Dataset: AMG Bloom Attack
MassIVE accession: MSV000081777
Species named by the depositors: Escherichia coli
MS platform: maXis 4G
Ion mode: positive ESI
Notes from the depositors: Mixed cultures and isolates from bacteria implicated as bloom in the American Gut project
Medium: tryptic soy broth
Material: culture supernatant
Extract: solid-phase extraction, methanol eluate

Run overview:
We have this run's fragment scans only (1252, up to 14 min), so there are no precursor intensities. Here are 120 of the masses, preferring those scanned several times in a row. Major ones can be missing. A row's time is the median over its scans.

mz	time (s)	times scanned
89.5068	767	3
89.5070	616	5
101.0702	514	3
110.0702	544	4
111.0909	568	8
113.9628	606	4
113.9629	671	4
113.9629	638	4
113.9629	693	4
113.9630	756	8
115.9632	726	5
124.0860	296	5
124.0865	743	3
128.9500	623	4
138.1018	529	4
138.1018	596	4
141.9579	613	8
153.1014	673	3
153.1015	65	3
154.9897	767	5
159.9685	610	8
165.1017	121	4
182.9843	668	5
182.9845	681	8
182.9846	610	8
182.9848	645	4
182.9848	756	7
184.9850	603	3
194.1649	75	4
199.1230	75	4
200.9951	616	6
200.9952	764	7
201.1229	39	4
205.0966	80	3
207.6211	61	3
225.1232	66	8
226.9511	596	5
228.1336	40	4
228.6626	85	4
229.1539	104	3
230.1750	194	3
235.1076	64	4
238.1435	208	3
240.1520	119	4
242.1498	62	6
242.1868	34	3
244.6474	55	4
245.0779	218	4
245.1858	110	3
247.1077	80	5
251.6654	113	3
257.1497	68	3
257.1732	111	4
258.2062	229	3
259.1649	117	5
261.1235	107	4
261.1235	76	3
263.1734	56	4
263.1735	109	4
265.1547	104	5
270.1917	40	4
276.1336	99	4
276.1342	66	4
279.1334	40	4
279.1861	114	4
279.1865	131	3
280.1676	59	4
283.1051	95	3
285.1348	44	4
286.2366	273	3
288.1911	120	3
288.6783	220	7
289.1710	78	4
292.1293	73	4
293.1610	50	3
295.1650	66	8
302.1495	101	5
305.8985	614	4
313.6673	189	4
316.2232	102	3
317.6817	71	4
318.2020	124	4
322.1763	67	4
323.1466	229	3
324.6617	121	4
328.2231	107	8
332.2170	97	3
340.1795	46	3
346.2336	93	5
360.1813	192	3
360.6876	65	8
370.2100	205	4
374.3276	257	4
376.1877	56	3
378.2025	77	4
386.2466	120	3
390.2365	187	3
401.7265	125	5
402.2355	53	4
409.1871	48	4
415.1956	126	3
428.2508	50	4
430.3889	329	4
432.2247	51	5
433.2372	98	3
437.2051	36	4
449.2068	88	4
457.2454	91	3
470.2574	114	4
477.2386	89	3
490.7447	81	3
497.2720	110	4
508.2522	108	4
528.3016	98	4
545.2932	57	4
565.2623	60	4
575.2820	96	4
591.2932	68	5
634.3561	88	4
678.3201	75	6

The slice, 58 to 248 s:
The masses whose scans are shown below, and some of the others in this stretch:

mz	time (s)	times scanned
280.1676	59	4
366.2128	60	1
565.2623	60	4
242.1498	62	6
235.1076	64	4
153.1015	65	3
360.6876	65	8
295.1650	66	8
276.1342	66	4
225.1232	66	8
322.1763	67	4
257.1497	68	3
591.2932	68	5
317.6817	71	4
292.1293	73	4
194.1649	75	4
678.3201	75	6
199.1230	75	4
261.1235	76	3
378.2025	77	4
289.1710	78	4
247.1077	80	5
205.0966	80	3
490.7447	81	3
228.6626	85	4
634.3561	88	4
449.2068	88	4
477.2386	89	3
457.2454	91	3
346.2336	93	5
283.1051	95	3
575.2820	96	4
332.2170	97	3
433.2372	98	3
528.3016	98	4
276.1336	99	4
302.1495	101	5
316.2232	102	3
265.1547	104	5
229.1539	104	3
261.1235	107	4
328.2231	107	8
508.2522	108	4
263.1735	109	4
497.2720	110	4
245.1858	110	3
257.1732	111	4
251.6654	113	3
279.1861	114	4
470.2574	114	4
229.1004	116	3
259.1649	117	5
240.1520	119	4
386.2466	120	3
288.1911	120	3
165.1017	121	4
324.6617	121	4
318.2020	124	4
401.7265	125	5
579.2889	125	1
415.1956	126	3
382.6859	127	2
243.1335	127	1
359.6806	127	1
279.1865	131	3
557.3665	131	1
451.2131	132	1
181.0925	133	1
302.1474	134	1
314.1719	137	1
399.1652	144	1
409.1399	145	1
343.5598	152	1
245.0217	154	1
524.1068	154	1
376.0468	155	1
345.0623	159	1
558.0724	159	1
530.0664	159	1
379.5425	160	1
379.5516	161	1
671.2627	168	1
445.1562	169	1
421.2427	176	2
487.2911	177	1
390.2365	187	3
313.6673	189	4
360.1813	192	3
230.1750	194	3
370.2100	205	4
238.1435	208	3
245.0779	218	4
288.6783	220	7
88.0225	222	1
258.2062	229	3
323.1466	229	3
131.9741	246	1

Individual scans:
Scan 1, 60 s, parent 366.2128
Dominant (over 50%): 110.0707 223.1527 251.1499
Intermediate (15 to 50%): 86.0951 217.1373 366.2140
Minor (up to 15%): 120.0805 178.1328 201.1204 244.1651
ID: Fragments with one fitting formula: 86.0951 C5H12N+. Possible markers: 86.0951 (leucine or isoleucine immonium).

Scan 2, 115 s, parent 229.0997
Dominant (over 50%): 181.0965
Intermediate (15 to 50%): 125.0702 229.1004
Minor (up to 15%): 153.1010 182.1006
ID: [M+H]+ of C10H16N2O2S; a weak lead is cyclo(methionylpropyl), CSCCC1NC(=O)C2CCCN2C1=O or something close to it. (p = 0.60).
Peak formulas, by exact mass:
m/z 229.1004 precursor
m/z 181.0965 C9H13N2O2+ (CH4S lost)
m/z 153.1010 C8H13N2O+ (C2H4OS lost)
m/z 125.0702 C6H9N2O+

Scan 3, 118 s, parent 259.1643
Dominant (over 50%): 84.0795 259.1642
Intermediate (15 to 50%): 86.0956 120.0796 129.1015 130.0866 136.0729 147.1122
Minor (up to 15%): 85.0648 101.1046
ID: C12H23N2O4+; most likely C12H22N2O4 as [M+H]+. No structure assigned. (p = 0.89). Class: Carboxylic acids and derivatives.
Possible structures for C12H22N2O4 [M+H]+ (probability):
12% CC(=O)CCCC(=O)NC(CCCCN)C(=O)O (in silico)
88% none of these
Peak formulas, by exact mass:
m/z 259.1642 precursor
m/z 147.1122 C6H15N2O2+
m/z 130.0866 C6H12NO2+
m/z 129.1015 C6H13N2O+
m/z 120.0796 C8H10N+
m/z 86.0956 C5H12N+
m/z 85.0648 C5H9O+
m/z 84.0795 C5H10N+

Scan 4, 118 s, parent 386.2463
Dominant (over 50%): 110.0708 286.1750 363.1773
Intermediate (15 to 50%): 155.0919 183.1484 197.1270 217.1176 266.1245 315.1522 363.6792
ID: Unknown.

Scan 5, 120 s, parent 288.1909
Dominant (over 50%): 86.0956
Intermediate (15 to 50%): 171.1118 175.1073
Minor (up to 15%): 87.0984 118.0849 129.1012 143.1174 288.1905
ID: [M+H]+ of C13H25N3O4; a weak lead is Ile-Gly-Val, CCC(C)C(N)C(=O)NCC(=O)NC(C(=O)O)C(C)C or something close to it. (p = 0.56). Class: Polypeptides.
Peak formulas, by exact mass:
m/z 288.1905 precursor
m/z 175.1073 C7H15N2O3+
m/z 171.1118 C8H15N2O2+
m/z 143.1174 C7H15N2O+
m/z 129.1012 C6H13N2O+
m/z 118.0849 C5H12NO2+
m/z 86.0956 C5H12N+

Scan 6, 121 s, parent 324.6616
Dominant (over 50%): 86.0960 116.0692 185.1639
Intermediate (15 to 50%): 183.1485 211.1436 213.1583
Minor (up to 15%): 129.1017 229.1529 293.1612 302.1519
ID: Fragments with one fitting formula: 116.0692 C5H10NO2+, 86.0960 C5H12N+. Possible markers: 86.0960 (leucine or isoleucine immonium).

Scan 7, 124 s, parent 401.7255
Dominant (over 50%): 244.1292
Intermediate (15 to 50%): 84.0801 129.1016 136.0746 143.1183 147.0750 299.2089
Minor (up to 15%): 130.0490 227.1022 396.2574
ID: Fragments with one fitting formula: 147.0750 C5H11N2O3+, 84.0801 C5H10N+. Possible markers: 84.0801 (lysine or pipecolate immonium).

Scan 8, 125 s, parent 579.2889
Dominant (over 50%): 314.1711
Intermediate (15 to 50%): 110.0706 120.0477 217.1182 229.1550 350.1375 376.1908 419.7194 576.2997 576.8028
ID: C25H39N8O8+; most likely C25H38N8O8 as [M+H]+. No structure assigned. (p = 0.75).
Peak formulas, by exact mass:
m/z 350.1375 C10H20N7O7+
m/z 229.1550 C11H21N2O3+
m/z 110.0706 C5H8N3+

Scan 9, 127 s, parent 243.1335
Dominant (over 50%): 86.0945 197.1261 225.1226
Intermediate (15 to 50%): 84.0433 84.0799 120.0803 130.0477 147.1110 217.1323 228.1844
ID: C11H19N2O4+; most likely C11H18N2O4 as [M+H]+. No structure assigned. (p = 0.95). Class: Carboxylic acids and derivatives.
Possible structures for C11H18N2O4 [M+H]+ (probability):
38% CC(C)CC1NC(=O)C(CCC(=O)O)NC1=O
6% Pyroglutamylleucine, CC(C)CC(NC(=O)C1CCC(=O)N1)C(=O)O
6% 3-(5-butan-2-yl-3,6-dioxopiperazin-2-yl)propanoic acid, CCC(C)C1NC(=O)C(CCC(=O)O)NC1=O
50% none of these
Peak formulas, by exact mass:
m/z 225.1226 C11H17N2O3+ (H2O lost)
m/z 197.1261 C10H17N2O2+ (CH2O2 lost)
m/z 147.1110 C6H15N2O2+ (C5H4O2 lost)
m/z 120.0803 C8H10N+
m/z 84.0799 C5H10N+
m/z 84.0433 C4H6NO+

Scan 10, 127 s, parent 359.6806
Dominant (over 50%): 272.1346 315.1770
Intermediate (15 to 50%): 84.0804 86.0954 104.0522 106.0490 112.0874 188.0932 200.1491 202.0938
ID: Fragments with one fitting formula: 106.0490 C3H8NO3+, 86.0954 C5H12N+, 84.0804 C5H10N+. Possible markers: 86.0954 (leucine or isoleucine immonium), 84.0804 (lysine or pipecolate immonium).

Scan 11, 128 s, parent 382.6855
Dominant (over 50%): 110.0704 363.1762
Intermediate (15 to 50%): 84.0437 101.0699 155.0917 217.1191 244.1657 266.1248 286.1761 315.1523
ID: Fragments with one fitting formula: 101.0699 C4H9N2O+.

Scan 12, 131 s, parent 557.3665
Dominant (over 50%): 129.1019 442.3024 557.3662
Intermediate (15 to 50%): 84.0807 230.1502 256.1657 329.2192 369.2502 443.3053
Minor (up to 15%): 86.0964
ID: [M+H]+ of C26H48N6O7; a weak lead is CCC(C)C(NC(=O)C(NC(=O)C(CCCCN)NC(=O)C(N)C(C)O)C(C)C)C(=O)N1CCCC1C(=O)O or something close to it. (p = 0.52).
Possible structures for C26H48N6O7 [M+H]+ (probability):
16% CCC(C)C(NC(=O)C(NC(=O)C(CCCCN)NC(=O)C(N)C(C)O)C(C)C)C(=O)N1CCCC1C(=O)O
84% none of these
Peak formulas, by exact mass:
m/z 557.3662 precursor
m/z 442.3024 C21H40N5O5+
m/z 329.2192 C15H29N4O4+
m/z 256.1657 C12H22N3O3+
m/z 230.1502 C10H20N3O3+
m/z 129.1019 C6H13N2O+
m/z 86.0964 C5H12N+
m/z 84.0807 C5H10N+

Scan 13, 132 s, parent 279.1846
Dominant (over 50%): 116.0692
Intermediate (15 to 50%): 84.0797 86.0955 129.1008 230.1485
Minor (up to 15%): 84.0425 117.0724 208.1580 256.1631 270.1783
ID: Fragments with one fitting formula: 116.0692 C5H10NO2+, 86.0955 C5H12N+, 84.0797 C5H10N+. Possible markers: 86.0955 (leucine or isoleucine immonium), 84.0797 (lysine or pipecolate immonium).

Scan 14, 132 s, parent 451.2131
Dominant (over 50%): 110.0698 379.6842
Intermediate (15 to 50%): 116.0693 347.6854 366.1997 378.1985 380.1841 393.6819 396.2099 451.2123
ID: Fragments with one fitting formula: 116.0693 C5H10NO2+.

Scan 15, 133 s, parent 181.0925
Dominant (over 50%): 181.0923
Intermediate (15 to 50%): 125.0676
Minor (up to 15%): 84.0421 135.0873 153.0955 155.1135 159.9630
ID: Candidate ion formulas, none certain: C4H13N4O4+, score 0.46.

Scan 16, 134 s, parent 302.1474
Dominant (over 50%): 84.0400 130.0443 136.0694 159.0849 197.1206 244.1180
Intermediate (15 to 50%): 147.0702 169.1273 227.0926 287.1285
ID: Ion formula probably C16H20N3O3+. This scan alone may not settle the call.

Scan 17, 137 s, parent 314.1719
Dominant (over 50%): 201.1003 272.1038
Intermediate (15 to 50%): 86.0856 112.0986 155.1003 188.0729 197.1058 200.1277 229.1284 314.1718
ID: Ion formula probably C17H25NNaO3+. This spectrum alone may not be enough to confirm it. Much of the strong signal is not assigned to this ion.

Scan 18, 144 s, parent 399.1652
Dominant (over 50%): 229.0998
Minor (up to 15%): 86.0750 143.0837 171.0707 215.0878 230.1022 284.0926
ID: Candidate ion formulas, none certain: C20H23N4O5+, score 0.10.

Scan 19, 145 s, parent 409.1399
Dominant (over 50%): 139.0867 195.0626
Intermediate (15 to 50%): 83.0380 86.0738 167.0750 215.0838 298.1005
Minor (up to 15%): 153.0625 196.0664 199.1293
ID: Candidate ion formulas, none certain: C20H20F3N2O4+, score 0.22.

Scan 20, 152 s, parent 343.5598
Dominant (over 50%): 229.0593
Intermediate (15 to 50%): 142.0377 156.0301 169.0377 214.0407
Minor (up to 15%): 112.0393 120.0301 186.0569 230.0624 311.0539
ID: Fragments with one fitting formula: 112.0393 C5H6NO2+.

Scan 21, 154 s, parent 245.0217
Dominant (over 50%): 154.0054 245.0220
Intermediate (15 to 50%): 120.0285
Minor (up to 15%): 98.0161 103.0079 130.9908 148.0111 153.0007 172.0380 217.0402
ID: Candidate ion formulas, none certain: C8H9N2O5S+, score 0.39.

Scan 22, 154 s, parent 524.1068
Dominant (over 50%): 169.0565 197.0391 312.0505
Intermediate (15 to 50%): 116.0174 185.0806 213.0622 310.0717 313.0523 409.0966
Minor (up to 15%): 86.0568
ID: Candidate ion formulas, none certain: C19H26NO14S+, score 0.11.

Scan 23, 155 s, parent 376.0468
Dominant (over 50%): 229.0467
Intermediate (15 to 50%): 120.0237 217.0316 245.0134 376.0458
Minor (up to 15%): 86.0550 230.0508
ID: Not annotated.

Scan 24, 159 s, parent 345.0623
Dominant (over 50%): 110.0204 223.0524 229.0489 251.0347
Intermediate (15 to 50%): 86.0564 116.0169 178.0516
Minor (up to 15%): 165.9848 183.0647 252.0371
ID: Candidate ion formulas, none certain: C13H12F3N4O2S+, score 0.16.

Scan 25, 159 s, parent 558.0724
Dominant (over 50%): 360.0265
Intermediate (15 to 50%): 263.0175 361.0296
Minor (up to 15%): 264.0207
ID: Candidate ion formulas, none certain: C25H20NO12S+, score 0.14.

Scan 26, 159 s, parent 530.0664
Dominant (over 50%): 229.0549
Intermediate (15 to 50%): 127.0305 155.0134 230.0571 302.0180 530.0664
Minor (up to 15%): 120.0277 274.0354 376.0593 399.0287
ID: Candidate ion formulas, none certain: C13H26NO17P2+, score 0.36.

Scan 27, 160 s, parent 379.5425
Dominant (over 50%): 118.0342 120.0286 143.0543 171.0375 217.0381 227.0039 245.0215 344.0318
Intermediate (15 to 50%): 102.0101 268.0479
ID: No annotation.

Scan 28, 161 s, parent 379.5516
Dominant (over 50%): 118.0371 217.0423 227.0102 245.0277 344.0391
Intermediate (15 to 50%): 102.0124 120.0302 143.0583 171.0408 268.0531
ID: Not annotated.

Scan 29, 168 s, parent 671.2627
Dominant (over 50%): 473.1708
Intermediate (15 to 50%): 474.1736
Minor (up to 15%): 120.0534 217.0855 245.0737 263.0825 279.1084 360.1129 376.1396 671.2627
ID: Not annotated.

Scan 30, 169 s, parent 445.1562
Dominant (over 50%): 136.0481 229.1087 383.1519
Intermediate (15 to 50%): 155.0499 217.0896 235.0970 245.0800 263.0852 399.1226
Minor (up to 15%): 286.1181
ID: Candidate ion formulas, none certain: C21H25N4O5S+, score 0.09.

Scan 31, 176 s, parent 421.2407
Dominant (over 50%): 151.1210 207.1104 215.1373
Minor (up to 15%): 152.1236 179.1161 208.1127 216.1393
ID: C21H33N4O5+; most likely C21H32N4O5 as [M+H]+. No structure assigned. (p = 0.77). Class: Carboxylic acids and derivatives. This scan alone may not settle the call.
Peak formulas, by exact mass:
m/z 215.1373 C10H19N2O3+
m/z 179.1161 C10H15N2O+
m/z 151.1210 C9H15N2+

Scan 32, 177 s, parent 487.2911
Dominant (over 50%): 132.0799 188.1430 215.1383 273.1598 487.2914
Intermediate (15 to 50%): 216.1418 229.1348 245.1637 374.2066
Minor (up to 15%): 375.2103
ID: C26H39N4O5+; most likely C26H38N4O5 as [M+H]+. No structure assigned. (p = 0.76).
Peak formulas, by exact mass:
m/z 487.2914 precursor
m/z 273.1598 C16H21N2O2+
m/z 245.1637 C15H21N2O+
m/z 229.1348 C14H17N2O+
m/z 215.1383 C10H19N2O3+
m/z 188.1430 C13H18N+
m/z 132.0799 C9H10N+

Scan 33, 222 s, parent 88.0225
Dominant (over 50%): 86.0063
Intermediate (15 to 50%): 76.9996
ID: Ion formula C3H6NS+; adduct and structure open.

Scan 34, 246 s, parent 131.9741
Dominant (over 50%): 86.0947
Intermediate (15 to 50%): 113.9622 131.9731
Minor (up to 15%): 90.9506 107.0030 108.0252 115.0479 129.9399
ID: Losses from the precursor: H2O to 113.9622.

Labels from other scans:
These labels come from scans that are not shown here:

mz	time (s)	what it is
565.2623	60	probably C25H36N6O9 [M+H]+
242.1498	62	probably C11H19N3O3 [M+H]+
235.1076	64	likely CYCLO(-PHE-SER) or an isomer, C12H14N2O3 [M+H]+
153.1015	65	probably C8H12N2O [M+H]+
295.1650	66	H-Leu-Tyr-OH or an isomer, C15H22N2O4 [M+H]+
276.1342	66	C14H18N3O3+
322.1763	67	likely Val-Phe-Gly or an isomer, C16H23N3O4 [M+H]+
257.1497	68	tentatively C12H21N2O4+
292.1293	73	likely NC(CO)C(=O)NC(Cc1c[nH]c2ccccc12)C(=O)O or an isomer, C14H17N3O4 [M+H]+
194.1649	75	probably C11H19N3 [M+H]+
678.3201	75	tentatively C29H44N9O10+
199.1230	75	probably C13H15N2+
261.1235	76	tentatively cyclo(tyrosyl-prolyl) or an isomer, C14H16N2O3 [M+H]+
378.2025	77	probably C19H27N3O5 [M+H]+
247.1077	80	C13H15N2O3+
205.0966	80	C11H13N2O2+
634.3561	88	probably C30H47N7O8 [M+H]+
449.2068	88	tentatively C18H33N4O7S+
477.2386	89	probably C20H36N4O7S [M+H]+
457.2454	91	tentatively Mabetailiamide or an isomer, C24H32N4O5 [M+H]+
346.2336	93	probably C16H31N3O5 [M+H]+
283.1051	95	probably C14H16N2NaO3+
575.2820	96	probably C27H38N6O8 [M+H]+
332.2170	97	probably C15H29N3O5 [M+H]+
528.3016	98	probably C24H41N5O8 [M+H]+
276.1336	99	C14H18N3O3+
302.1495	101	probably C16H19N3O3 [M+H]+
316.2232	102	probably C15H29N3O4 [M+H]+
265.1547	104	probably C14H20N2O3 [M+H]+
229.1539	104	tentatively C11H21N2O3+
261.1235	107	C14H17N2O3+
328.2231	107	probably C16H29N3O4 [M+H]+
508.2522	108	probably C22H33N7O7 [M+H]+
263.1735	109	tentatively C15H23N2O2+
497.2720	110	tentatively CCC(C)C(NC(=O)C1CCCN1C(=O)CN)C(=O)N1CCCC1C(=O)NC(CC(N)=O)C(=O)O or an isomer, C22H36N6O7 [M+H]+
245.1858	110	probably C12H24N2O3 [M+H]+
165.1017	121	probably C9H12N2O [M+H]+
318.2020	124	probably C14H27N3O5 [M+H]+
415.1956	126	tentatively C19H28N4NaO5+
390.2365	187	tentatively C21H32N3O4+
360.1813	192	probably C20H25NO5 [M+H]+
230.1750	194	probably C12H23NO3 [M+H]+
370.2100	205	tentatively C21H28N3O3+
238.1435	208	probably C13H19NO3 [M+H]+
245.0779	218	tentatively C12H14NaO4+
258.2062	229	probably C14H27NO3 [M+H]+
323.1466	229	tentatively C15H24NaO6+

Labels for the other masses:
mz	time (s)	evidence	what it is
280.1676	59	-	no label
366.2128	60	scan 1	no label
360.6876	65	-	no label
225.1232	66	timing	probably [M+H-NH3]+ of the molecule that gives 242.1498 (C11H19N3O3)
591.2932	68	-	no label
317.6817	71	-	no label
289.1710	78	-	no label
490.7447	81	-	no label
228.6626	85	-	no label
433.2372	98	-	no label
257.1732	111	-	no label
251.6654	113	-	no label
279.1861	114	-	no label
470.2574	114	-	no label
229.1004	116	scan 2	tentatively cyclo(methionylpropyl) or an isomer, C10H16N2O2S [M+H]+
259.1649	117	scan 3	probably C12H22N2O4 [M+H]+
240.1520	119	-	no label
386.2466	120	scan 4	no label
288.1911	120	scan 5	tentatively Ile-Gly-Val or an isomer, C13H25N3O4 [M+H]+
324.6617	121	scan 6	no label
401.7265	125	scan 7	no label
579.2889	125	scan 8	probably C25H38N8O8 [M+H]+
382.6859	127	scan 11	no label
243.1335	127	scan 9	probably C11H18N2O4 [M+H]+
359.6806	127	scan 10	no label
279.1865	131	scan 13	no label
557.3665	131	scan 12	tentatively CCC(C)C(NC(=O)C(NC(=O)C(CCCCN)NC(=O)C(N)C(C)O)C(C)C)C(=O)N1CCCC1C(=O)O or an isomer, C26H48N6O7 [M+H]+
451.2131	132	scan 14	no label
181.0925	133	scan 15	no label
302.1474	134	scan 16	tentatively C16H20N3O3+
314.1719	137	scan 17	tentatively C17H25NNaO3+ (the spectrum may be mixed)
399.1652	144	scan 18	no label
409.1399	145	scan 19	no label
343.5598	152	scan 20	no label
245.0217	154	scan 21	no label
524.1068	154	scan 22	no label
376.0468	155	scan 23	no label
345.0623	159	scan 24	no label
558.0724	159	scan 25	no label
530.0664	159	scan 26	no label
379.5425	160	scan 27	no label
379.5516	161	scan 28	no label
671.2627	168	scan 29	no label
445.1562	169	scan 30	no label
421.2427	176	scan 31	probably C21H32N4O5 [M+H]+
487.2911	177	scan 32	probably C26H38N4O5 [M+H]+
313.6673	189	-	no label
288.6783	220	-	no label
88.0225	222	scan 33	probably C3H6NS+
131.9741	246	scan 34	no label

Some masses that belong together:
- At 62 s, 2 masses probably come from one molecule, C11H19N3O3: 242.1498 [M+H]+ and 225.1232 [M+H-NH3]+.